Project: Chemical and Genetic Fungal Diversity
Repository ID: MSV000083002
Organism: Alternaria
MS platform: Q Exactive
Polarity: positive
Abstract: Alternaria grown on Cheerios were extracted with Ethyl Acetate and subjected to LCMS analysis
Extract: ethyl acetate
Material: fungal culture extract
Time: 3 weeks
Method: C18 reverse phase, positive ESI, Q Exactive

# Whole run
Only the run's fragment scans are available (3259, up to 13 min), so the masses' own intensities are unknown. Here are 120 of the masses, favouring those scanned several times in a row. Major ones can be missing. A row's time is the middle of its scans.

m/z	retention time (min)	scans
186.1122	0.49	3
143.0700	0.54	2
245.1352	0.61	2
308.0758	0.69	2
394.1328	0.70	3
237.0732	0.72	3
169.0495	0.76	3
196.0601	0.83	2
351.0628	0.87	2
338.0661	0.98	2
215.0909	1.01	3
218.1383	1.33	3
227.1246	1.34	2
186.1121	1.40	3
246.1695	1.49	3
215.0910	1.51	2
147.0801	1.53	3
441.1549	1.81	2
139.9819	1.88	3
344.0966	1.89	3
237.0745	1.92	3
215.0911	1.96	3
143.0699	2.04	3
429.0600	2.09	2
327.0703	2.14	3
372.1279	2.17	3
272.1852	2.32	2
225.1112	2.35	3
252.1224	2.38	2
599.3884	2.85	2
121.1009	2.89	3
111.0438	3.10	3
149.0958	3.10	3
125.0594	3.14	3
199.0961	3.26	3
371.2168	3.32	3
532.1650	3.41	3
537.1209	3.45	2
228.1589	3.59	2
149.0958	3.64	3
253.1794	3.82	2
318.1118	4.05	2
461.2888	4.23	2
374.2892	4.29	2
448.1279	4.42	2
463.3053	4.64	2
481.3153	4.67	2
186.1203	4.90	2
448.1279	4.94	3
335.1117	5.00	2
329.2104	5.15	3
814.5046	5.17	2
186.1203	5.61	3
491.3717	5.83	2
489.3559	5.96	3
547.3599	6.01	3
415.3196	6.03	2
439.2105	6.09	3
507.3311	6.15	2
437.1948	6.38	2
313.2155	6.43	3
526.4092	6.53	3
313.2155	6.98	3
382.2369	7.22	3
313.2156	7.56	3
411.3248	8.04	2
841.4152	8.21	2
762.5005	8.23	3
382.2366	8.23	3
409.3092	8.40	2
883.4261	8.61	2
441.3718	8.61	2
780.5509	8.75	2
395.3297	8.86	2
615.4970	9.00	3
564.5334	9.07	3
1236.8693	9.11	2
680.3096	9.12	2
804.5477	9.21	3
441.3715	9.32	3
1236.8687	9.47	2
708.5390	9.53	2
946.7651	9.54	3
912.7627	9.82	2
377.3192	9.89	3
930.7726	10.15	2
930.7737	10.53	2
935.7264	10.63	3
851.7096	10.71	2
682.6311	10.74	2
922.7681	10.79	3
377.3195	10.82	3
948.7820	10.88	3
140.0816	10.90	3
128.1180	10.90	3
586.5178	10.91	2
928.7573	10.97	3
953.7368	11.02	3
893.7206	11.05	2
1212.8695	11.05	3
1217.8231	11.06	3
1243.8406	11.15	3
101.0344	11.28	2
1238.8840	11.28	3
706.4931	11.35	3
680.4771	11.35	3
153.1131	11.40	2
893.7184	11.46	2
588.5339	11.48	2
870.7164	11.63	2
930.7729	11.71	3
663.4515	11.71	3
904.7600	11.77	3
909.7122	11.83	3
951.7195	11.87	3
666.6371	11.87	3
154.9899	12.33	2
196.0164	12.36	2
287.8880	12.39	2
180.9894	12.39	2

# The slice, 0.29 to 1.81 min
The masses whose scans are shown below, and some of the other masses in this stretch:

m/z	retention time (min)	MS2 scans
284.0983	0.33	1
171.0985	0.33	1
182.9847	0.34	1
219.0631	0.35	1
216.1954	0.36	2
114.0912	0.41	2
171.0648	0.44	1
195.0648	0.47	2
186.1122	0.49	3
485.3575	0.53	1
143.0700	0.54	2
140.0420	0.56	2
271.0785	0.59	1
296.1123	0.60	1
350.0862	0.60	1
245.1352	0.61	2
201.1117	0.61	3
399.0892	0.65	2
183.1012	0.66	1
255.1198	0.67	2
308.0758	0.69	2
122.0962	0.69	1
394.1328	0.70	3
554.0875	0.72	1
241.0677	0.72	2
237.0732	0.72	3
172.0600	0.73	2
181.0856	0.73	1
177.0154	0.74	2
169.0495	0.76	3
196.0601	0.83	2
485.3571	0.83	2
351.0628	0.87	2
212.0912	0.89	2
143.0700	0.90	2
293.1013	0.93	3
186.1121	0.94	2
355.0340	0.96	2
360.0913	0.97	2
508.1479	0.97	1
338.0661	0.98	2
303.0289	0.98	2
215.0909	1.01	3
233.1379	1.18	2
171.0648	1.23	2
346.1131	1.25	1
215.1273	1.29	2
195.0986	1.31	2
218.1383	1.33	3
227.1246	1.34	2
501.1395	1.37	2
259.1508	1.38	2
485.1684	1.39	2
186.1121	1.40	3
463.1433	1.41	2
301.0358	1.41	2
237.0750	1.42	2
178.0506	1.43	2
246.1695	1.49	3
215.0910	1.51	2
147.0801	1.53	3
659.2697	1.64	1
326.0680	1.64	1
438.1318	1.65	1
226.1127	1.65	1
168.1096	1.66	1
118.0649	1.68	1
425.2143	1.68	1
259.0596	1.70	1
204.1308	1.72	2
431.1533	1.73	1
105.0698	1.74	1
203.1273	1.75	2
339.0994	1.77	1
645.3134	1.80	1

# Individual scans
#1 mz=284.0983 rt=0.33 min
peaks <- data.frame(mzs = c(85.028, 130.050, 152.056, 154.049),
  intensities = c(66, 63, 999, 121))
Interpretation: Likely formula C10H13N5O5 ([M+H]+, ion C10H14N5O5+). (p = 0.93).
Peaks:
  85.028 = C4H5O2+
  130.050 = C5H8NO3+
  152.056 = C5H6N5O+
  154.049 = C7H8NO3+
Structure candidates for C10H13N5O5 [M+H]+, most likely first:
  Crotonoside, Nc1nc(O)nc2c1ncn2C1OC(CO)C(O)C1O, p=8%
  Guanosine, Nc1nc2c(ncn2C2OC(CO)C(O)C2O)c(=O)[nH]1, p=5%
  other, p=87%

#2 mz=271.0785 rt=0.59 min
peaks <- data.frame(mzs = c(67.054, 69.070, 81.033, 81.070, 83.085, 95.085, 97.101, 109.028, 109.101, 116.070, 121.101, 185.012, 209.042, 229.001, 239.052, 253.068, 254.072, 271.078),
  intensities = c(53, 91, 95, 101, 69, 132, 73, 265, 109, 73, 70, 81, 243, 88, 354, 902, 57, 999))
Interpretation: Likely formula C10H16O7 ([M+Na]+, ion C10H16NaO7+). (p = 0.92).
Peaks:
  67.054 = C5H7+
  69.070 = C5H9+
  81.033 = C5H5O+
  81.070 = C6H9+
  83.085 = C6H11+
  95.085 = C7H11+
  97.101 = C7H13+
  109.028 = C6H5O2+
  109.101 = C8H13+
  209.042 = C8H10NaO5+ loss of C2H6O2
  239.052 = C9H12NaO6+ loss of CH4O
  253.068 = C10H14NaO6+ loss of H2O
  271.078 = precursor

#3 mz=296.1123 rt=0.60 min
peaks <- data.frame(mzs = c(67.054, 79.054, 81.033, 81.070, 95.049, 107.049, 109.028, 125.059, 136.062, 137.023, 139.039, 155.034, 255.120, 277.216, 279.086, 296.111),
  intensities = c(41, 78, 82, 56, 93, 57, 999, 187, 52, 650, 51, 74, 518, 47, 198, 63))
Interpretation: Likely formula C14H14O6 ([M+NH4]+, ion C14H18NO6+). (p = 0.99).
Peaks:
  67.054 = C5H7+
  79.054 = C6H7+
  81.033 = C5H5O+
  81.070 = C6H9+
  95.049 = C6H7O+
  107.049 = C7H7O+
  109.028 = C6H5O2+
  125.059 = C7H9O2+
  137.023 = C7H5O3+
  139.039 = C7H7O3+
  155.034 = C7H7O4+
  279.086 = C14H15O6+ loss of NH3
  296.111 = precursor

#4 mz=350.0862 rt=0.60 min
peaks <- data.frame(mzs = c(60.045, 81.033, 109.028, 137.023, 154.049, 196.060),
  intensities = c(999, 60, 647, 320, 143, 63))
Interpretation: Best ion formula, uncertain: C16H16NO8+. (p = 0.51).
Peaks:
  60.045 = C2H6NO+
  81.033 = C5H5O+
  109.028 = C6H5O2+
  137.023 = C7H5O3+
  154.049 = C7H8NO3+
  196.060 = C9H10NO4+

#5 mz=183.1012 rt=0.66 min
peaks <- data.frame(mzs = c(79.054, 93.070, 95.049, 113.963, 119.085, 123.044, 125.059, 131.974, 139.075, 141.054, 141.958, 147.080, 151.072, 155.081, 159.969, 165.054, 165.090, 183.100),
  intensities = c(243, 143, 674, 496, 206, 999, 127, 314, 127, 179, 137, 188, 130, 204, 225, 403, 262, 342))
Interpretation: Ion formula C10H15O3+; adduct and structure open. (p = 1.00).
Peaks:
  79.054 = C6H7+
  93.070 = C7H9+ loss of C3H6O3
  95.049 = C6H7O+ loss of C4H8O2
  119.085 = C9H11+ loss of CH2O2 + H2O
  123.044 = C7H7O2+ loss of C3H8O
  125.059 = C7H9O2+ loss of C3H6O
  139.075 = C8H11O2+ loss of C2H4O
  141.054 = C7H9O3+ loss of C3H6
  147.080 = C10H11O+ loss of 2 H2O
  165.090 = C10H13O2+ loss of H2O
  183.100 = precursor

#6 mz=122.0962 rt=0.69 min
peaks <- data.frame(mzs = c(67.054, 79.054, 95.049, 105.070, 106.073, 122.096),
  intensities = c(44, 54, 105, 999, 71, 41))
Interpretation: Ion formula C8H12N+; adduct and structure open. (p = 1.00).
Peaks:
  67.054 = C5H7+ loss of C3H5N
  79.054 = C6H7+ loss of C2H5N
  105.070 = C8H9+ loss of NH3
  122.096 = precursor

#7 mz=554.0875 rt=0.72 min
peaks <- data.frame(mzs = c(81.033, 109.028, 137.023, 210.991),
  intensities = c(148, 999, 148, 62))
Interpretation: Low-mass fragments fit 109.028 C6H5O2+, 81.033 C5H5O+.

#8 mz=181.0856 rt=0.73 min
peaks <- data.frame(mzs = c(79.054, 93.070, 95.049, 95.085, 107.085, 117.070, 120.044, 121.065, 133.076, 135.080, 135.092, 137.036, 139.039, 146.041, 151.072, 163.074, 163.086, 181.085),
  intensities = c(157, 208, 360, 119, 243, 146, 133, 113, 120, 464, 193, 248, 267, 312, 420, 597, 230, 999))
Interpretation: Ion formula C10H13O3+; adduct and structure open. (p = 1.00).
Peaks:
  79.054 = C6H7+
  93.070 = C7H9+ loss of C3H4O3
  95.049 = C6H7O+ loss of C4H6O2
  95.085 = C7H11+ loss of C3H2O3
  107.085 = C8H11+ loss of C2H2O3
  117.070 = C9H9+ loss of CH2O2 + H2O
  121.065 = C8H9O+ loss of C2H4O2
  135.080 = C9H11O+ loss of CH2O2
  139.039 = C7H7O3+ loss of C3H6
  163.074 = C10H11O2+ loss of H2O
  181.085 = precursor

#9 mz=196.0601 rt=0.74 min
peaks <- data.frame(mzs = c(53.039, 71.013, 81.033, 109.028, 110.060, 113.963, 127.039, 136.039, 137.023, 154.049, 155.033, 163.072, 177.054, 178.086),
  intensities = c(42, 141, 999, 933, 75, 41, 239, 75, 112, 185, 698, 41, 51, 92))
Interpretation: Ion formula C9H10NO4+; adduct and structure open. (p = 0.97).
Peaks:
  53.039 = C4H5+
  71.013 = C3H3O2+
  81.033 = C5H5O+
  109.028 = C6H5O2+ loss of C3H5NO2
  110.060 = C6H8NO+ loss of C3H2O3
  127.039 = C6H7O3+ loss of C3H3NO
  136.039 = C7H6NO2+ loss of C2H4O2
  137.023 = C7H5O3+ loss of C2H5NO
  154.049 = C7H8NO3+ loss of C2H2O
  155.033 = C7H7O4+ loss of C2H3N

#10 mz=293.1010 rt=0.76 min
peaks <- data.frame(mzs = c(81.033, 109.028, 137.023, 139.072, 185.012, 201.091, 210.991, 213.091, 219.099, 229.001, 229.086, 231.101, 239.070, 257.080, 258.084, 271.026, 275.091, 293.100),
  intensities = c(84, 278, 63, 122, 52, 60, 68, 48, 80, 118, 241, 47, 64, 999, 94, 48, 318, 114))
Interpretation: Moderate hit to Altenuene, COc1cc(O)c2c(c1)C1=CC(O)C(O)CC1(C)OC2=O; C15H16O6 as [M+H]+. The formula is firmer than the structure. Class: Organoheterocyclic compounds > Benzopyrans.
Peaks:
  201.091 = C13H13O2+ loss of C2H4O4
  213.091 = C14H13O2+ loss of CH4O4
  229.086 = C14H13O3+ loss of CH2O2 + H2O
  231.101 = C14H15O3+ loss of CH2O3
  239.070 = C15H11O3+ loss of 3 H2O
  257.080 = C15H13O4+ loss of 2 H2O
  275.091 = C15H15O5+ loss of H2O
  293.100 = precursor

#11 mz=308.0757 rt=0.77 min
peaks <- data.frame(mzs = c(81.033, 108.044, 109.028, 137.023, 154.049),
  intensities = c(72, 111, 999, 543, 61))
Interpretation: Ion formula C14H14NO7+; adduct and structure open. (p = 0.99).
Peaks:
  81.033 = C5H5O+
  108.044 = C6H6NO+
  109.028 = C6H5O2+
  137.023 = C7H5O3+
  154.049 = C7H8NO3+

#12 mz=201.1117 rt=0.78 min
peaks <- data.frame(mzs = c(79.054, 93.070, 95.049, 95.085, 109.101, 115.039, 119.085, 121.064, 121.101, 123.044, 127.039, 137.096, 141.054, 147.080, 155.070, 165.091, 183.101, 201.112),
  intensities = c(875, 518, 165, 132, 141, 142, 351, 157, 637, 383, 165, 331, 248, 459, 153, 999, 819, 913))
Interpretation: Ion formula C10H17O4+; adduct and structure open. (p = 1.00).
Peaks:
  79.054 = C6H7+
  93.070 = C7H9+
  95.049 = C6H7O+
  95.085 = C7H11+
  109.101 = C8H13+ loss of C2H4O4
  115.039 = C5H7O3+ loss of C5H10O
  119.085 = C9H11+
  121.064 = C8H9O+
  123.044 = C7H7O2+
  127.039 = C6H7O3+ loss of C4H10O
  137.096 = C9H13O+ loss of CH2O2 + H2O
  141.054 = C7H9O3+ loss of C3H8O
  147.080 = C10H11O+ loss of 3 H2O
  155.070 = C8H11O3+ loss of C2H6O
  165.091 = C10H13O2+ loss of 2 H2O
  183.101 = C10H15O3+ loss of H2O
  201.112 = precursor

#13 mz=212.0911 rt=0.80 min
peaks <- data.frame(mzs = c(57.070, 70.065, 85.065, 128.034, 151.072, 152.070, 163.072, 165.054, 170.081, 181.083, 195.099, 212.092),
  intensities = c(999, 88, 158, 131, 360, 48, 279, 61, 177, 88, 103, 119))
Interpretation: Ion formula C10H14NO4+; adduct and structure open. (p = 1.00).
Peaks:
  57.070 = C4H9+
  70.065 = C4H8N+
  85.065 = C5H9O+
  128.034 = C5H6NO3+ loss of C5H8O
  152.070 = C8H10NO2+ loss of C2H4O2
  165.054 = C9H9O3+ loss of CH5NO
  170.081 = C8H12NO3+ loss of C2H2O
  212.092 = precursor

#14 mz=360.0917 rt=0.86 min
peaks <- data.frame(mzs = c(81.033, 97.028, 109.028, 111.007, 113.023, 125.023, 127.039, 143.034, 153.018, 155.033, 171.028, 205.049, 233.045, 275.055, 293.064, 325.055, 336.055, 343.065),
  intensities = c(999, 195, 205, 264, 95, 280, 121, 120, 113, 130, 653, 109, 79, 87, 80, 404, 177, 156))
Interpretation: Best ion formula, uncertain: C14H18NO10+. (p = 0.81).
Peaks:
  81.033 = C5H5O+
  97.028 = C5H5O2+
  109.028 = C6H5O2+
  111.007 = C5H3O3+
  113.023 = C5H5O3+
  125.023 = C6H5O3+
  127.039 = C6H7O3+
  143.034 = C6H7O4+
  153.018 = C7H5O4+
  155.033 = C7H7O4+
  171.028 = C7H7O5+
  205.049 = C11H9O4+
  325.055 = C14H13O9+ loss of H2O + NH3
  343.065 = C14H15O10+ loss of NH3

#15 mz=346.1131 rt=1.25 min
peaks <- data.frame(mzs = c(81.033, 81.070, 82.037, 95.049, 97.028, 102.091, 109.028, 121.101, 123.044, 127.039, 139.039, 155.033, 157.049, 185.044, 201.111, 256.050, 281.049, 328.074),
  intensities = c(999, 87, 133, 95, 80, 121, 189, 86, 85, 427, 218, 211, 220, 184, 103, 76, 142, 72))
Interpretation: Likely formula C14H16O9 ([M+NH4]+, ion C14H20NO9+). (p = 0.95).
Peaks:
  81.033 = C5H5O+
  81.070 = C6H9+
  95.049 = C6H7O+
  97.028 = C5H5O2+
  109.028 = C6H5O2+
  123.044 = C7H7O2+
  127.039 = C6H7O3+
  139.039 = C7H7O3+
  155.033 = C7H7O4+
  157.049 = C7H9O4+
  185.044 = C8H9O5+
  201.111 = C10H17O4+

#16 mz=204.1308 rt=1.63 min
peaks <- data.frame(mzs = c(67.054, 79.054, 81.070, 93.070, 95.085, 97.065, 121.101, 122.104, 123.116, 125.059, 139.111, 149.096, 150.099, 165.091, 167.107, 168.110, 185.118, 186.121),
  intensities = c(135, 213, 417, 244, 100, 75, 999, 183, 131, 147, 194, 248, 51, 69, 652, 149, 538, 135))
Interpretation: Likely formula C10H18O4 ([M+H]+, ion C10H19O4+). The selected precursor is its M+1 isotope peak. (p = 0.85)

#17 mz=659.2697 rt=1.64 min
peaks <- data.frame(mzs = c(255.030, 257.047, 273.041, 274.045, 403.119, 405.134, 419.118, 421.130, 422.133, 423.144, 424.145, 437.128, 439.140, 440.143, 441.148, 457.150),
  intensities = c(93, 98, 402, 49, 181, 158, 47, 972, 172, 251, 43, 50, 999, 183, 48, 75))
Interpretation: Candidate ion formulas, none certain: C35H39N4O9+ 0.34.

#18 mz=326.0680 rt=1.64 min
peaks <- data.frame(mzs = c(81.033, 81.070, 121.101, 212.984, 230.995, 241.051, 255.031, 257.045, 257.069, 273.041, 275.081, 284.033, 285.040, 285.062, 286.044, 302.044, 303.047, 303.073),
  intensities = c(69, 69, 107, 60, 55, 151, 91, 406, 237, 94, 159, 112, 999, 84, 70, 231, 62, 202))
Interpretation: Probably not a sample metabolite as such: iron adduct ion, FeC13H20NO5+. (p = 0.72)

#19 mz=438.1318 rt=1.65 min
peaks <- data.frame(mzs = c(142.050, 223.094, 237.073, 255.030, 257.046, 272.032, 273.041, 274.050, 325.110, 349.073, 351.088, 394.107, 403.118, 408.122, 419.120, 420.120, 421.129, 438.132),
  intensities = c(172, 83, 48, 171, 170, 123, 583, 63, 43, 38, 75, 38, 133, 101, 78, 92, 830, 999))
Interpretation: Neutral losses: H2O to 420.120, CH2O to 408.122. Candidate ion formulas, none certain: C19H24N3O7S+ 0.76. The first would be C19H23N3O7S as [M+H]+. Under C19H24N3O7S+: fragments: 420.120 C19H22N3O6S+, 408.122 C18H22N3O6S+, 351.088 C17H19O6S+, 349.073 C17H17O6S+, 325.110 C16H21O5S+, 272.032 C9H10N3O5S+, 237.073 C16H13S+, 142.050 C6H8NO3+.

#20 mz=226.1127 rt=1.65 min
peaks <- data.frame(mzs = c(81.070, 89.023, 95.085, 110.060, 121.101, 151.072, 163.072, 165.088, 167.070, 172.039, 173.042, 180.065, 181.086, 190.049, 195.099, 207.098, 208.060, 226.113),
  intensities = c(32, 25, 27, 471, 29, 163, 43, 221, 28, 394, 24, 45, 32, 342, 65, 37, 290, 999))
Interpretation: Best ion formula, uncertain: C10H18NaO4+. The selected precursor is its M+1 isotope peak.

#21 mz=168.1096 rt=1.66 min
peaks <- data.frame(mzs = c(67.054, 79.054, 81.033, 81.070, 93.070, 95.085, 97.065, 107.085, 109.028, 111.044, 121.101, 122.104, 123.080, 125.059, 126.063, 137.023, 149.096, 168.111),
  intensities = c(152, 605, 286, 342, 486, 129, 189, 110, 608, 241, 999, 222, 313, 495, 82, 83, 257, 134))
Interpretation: Likely formula C10H14O2 ([M+H]+, ion C10H15O2+). The selected precursor is its M+1 isotope peak. (p = 0.73)

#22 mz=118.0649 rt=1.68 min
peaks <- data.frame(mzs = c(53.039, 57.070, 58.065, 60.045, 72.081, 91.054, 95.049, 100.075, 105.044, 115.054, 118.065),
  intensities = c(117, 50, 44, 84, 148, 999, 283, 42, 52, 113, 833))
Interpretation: Best ion formula, uncertain: C8H8N+. This scan alone may not settle the call. (p = 0.73).
Peaks:
  53.039 = C4H5+ loss of C4H3N
  91.054 = C7H7+ loss of HCN
  118.065 = precursor

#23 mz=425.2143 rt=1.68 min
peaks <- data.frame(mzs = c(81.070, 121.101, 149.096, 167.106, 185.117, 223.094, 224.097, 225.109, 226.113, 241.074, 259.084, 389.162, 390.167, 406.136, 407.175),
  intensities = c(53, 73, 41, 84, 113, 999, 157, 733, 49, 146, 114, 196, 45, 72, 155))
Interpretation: Best ion formula, uncertain: C20H34NaO8+. (p = 0.51).
Peaks:
  81.070 = C6H9+
  149.096 = C10H13O+
  167.106 = C10H15O2+
  185.117 = C10H17O3+
  223.094 = C10H16NaO4+
  225.109 = C10H18NaO4+

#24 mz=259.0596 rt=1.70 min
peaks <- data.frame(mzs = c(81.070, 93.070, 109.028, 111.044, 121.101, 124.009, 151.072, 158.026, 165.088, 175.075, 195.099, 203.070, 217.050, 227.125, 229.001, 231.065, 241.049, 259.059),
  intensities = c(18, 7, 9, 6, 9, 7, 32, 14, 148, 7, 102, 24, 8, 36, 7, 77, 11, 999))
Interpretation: Ion formula C14H11O5+; adduct and structure open. This scan alone may not settle the call.

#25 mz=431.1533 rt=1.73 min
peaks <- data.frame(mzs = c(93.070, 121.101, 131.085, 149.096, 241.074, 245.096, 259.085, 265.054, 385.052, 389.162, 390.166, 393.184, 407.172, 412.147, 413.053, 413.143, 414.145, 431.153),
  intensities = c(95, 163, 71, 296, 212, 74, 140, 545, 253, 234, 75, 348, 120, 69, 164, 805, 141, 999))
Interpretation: Neutral losses: H2O to 413.143. Low-mass fragments fit 149.096 C10H13O+, 131.085 C10H11+, 93.070 C7H9+.

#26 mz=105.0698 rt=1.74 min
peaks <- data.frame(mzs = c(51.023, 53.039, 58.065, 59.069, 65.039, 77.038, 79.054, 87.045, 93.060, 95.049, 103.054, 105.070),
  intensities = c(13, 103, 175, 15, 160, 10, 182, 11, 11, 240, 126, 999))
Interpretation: Ion formula C8H9+; adduct and structure open.

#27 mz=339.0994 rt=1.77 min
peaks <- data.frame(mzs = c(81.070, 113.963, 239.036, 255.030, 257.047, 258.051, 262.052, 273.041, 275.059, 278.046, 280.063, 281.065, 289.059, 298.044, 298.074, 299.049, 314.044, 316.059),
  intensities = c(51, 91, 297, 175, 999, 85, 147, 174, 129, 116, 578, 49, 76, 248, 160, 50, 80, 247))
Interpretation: Probably not a sample metabolite as such: iron adduct ion, FeC14H23N2O4+. (p = 0.74)

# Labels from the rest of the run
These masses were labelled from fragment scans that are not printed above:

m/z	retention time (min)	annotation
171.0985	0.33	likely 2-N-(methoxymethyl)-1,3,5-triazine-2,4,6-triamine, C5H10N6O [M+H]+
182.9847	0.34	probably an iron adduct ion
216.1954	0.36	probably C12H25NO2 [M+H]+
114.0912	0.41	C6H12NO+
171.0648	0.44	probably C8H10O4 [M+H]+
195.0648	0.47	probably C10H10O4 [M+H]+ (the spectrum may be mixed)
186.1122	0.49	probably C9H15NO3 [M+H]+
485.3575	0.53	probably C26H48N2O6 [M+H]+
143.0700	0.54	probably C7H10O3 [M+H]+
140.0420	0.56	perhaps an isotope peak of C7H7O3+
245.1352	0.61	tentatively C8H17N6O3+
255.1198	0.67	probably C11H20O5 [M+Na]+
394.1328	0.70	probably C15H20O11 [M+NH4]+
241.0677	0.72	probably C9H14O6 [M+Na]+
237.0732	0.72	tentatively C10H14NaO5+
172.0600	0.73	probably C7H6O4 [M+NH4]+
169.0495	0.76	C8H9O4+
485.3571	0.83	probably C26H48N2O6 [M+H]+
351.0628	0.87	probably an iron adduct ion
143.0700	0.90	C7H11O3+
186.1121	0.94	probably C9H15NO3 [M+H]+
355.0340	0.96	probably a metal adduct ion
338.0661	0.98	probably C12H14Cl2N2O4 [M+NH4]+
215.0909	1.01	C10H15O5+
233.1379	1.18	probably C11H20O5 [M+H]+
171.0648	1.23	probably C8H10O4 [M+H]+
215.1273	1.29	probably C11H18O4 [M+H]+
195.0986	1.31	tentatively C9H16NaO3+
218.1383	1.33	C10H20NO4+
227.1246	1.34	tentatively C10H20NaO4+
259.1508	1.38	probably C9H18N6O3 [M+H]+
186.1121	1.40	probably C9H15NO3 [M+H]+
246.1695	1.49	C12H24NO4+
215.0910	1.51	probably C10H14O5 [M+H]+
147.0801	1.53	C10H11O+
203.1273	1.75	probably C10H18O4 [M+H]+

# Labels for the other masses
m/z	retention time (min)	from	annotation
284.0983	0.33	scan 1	probably C10H13N5O5 [M+H]+
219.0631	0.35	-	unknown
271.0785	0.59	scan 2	probably C10H16O7 [M+Na]+
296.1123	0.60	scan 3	probably C14H14O6 [M+NH4]+
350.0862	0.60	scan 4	tentatively C16H16NO8+
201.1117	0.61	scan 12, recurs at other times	C10H17O4+ (perhaps background, or a peak's tail)
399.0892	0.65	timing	probably [M+Na]+ of the molecule that gives 394.1328 (C15H20O11)
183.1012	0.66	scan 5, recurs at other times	C10H15O3+ (perhaps background, or a peak's tail)
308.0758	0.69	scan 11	C14H14NO7+
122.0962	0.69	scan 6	C8H12N+
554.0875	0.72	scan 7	unknown
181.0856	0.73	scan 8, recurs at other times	C10H13O3+ (perhaps background, or a peak's tail)
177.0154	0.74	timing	probably [M+Na]+ of the molecule that gives 172.0600 (C7H6O4)
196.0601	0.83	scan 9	C9H10NO4+
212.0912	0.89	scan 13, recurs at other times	C10H14NO4+ (perhaps background, or a peak's tail)
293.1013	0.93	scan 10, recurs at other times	tentatively Altenuene or an isomer, C15H16O6 [M+H]+ (perhaps background, or a peak's tail)
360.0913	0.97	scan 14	tentatively C14H18NO10+
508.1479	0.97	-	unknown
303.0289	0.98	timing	probably [M+H-H2O]+ of the molecule that gives 338.0661 (C12H14Cl2N2O4)
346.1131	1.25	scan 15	probably C14H16O9 [M+NH4]+
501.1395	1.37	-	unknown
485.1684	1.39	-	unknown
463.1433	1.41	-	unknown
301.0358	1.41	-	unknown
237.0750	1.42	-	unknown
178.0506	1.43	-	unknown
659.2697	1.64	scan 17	unknown
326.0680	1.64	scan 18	probably an iron adduct ion
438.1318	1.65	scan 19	unknown
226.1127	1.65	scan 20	perhaps an isotope peak of C10H18NaO4+
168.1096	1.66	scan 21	perhaps an isotope peak of C10H15O2+
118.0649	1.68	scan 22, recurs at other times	tentatively C8H8N+ (perhaps background, or a peak's tail)
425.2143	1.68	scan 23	tentatively C20H34NaO8+
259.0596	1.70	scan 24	probably C14H11O5+
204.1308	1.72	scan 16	perhaps an isotope peak of C10H19O4+
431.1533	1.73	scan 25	unknown
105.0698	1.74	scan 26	probably C8H9+
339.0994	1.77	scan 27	probably an iron adduct ion
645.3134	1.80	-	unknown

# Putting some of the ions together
- At 0.70 min, 2 masses probably come from one molecule, C15H20O11: 394.1328 [M+NH4]+ and 399.0892 [M+Na]+.
- At 0.73 min, 2 masses probably come from one molecule, C7H6O4: 172.0600 [M+NH4]+ and 177.0154 [M+Na]+.
- At 0.98 min, 2 masses probably come from one molecule, C12H14Cl2N2O4: 338.0661 [M+NH4]+ and 303.0289 [M+H-H2O]+.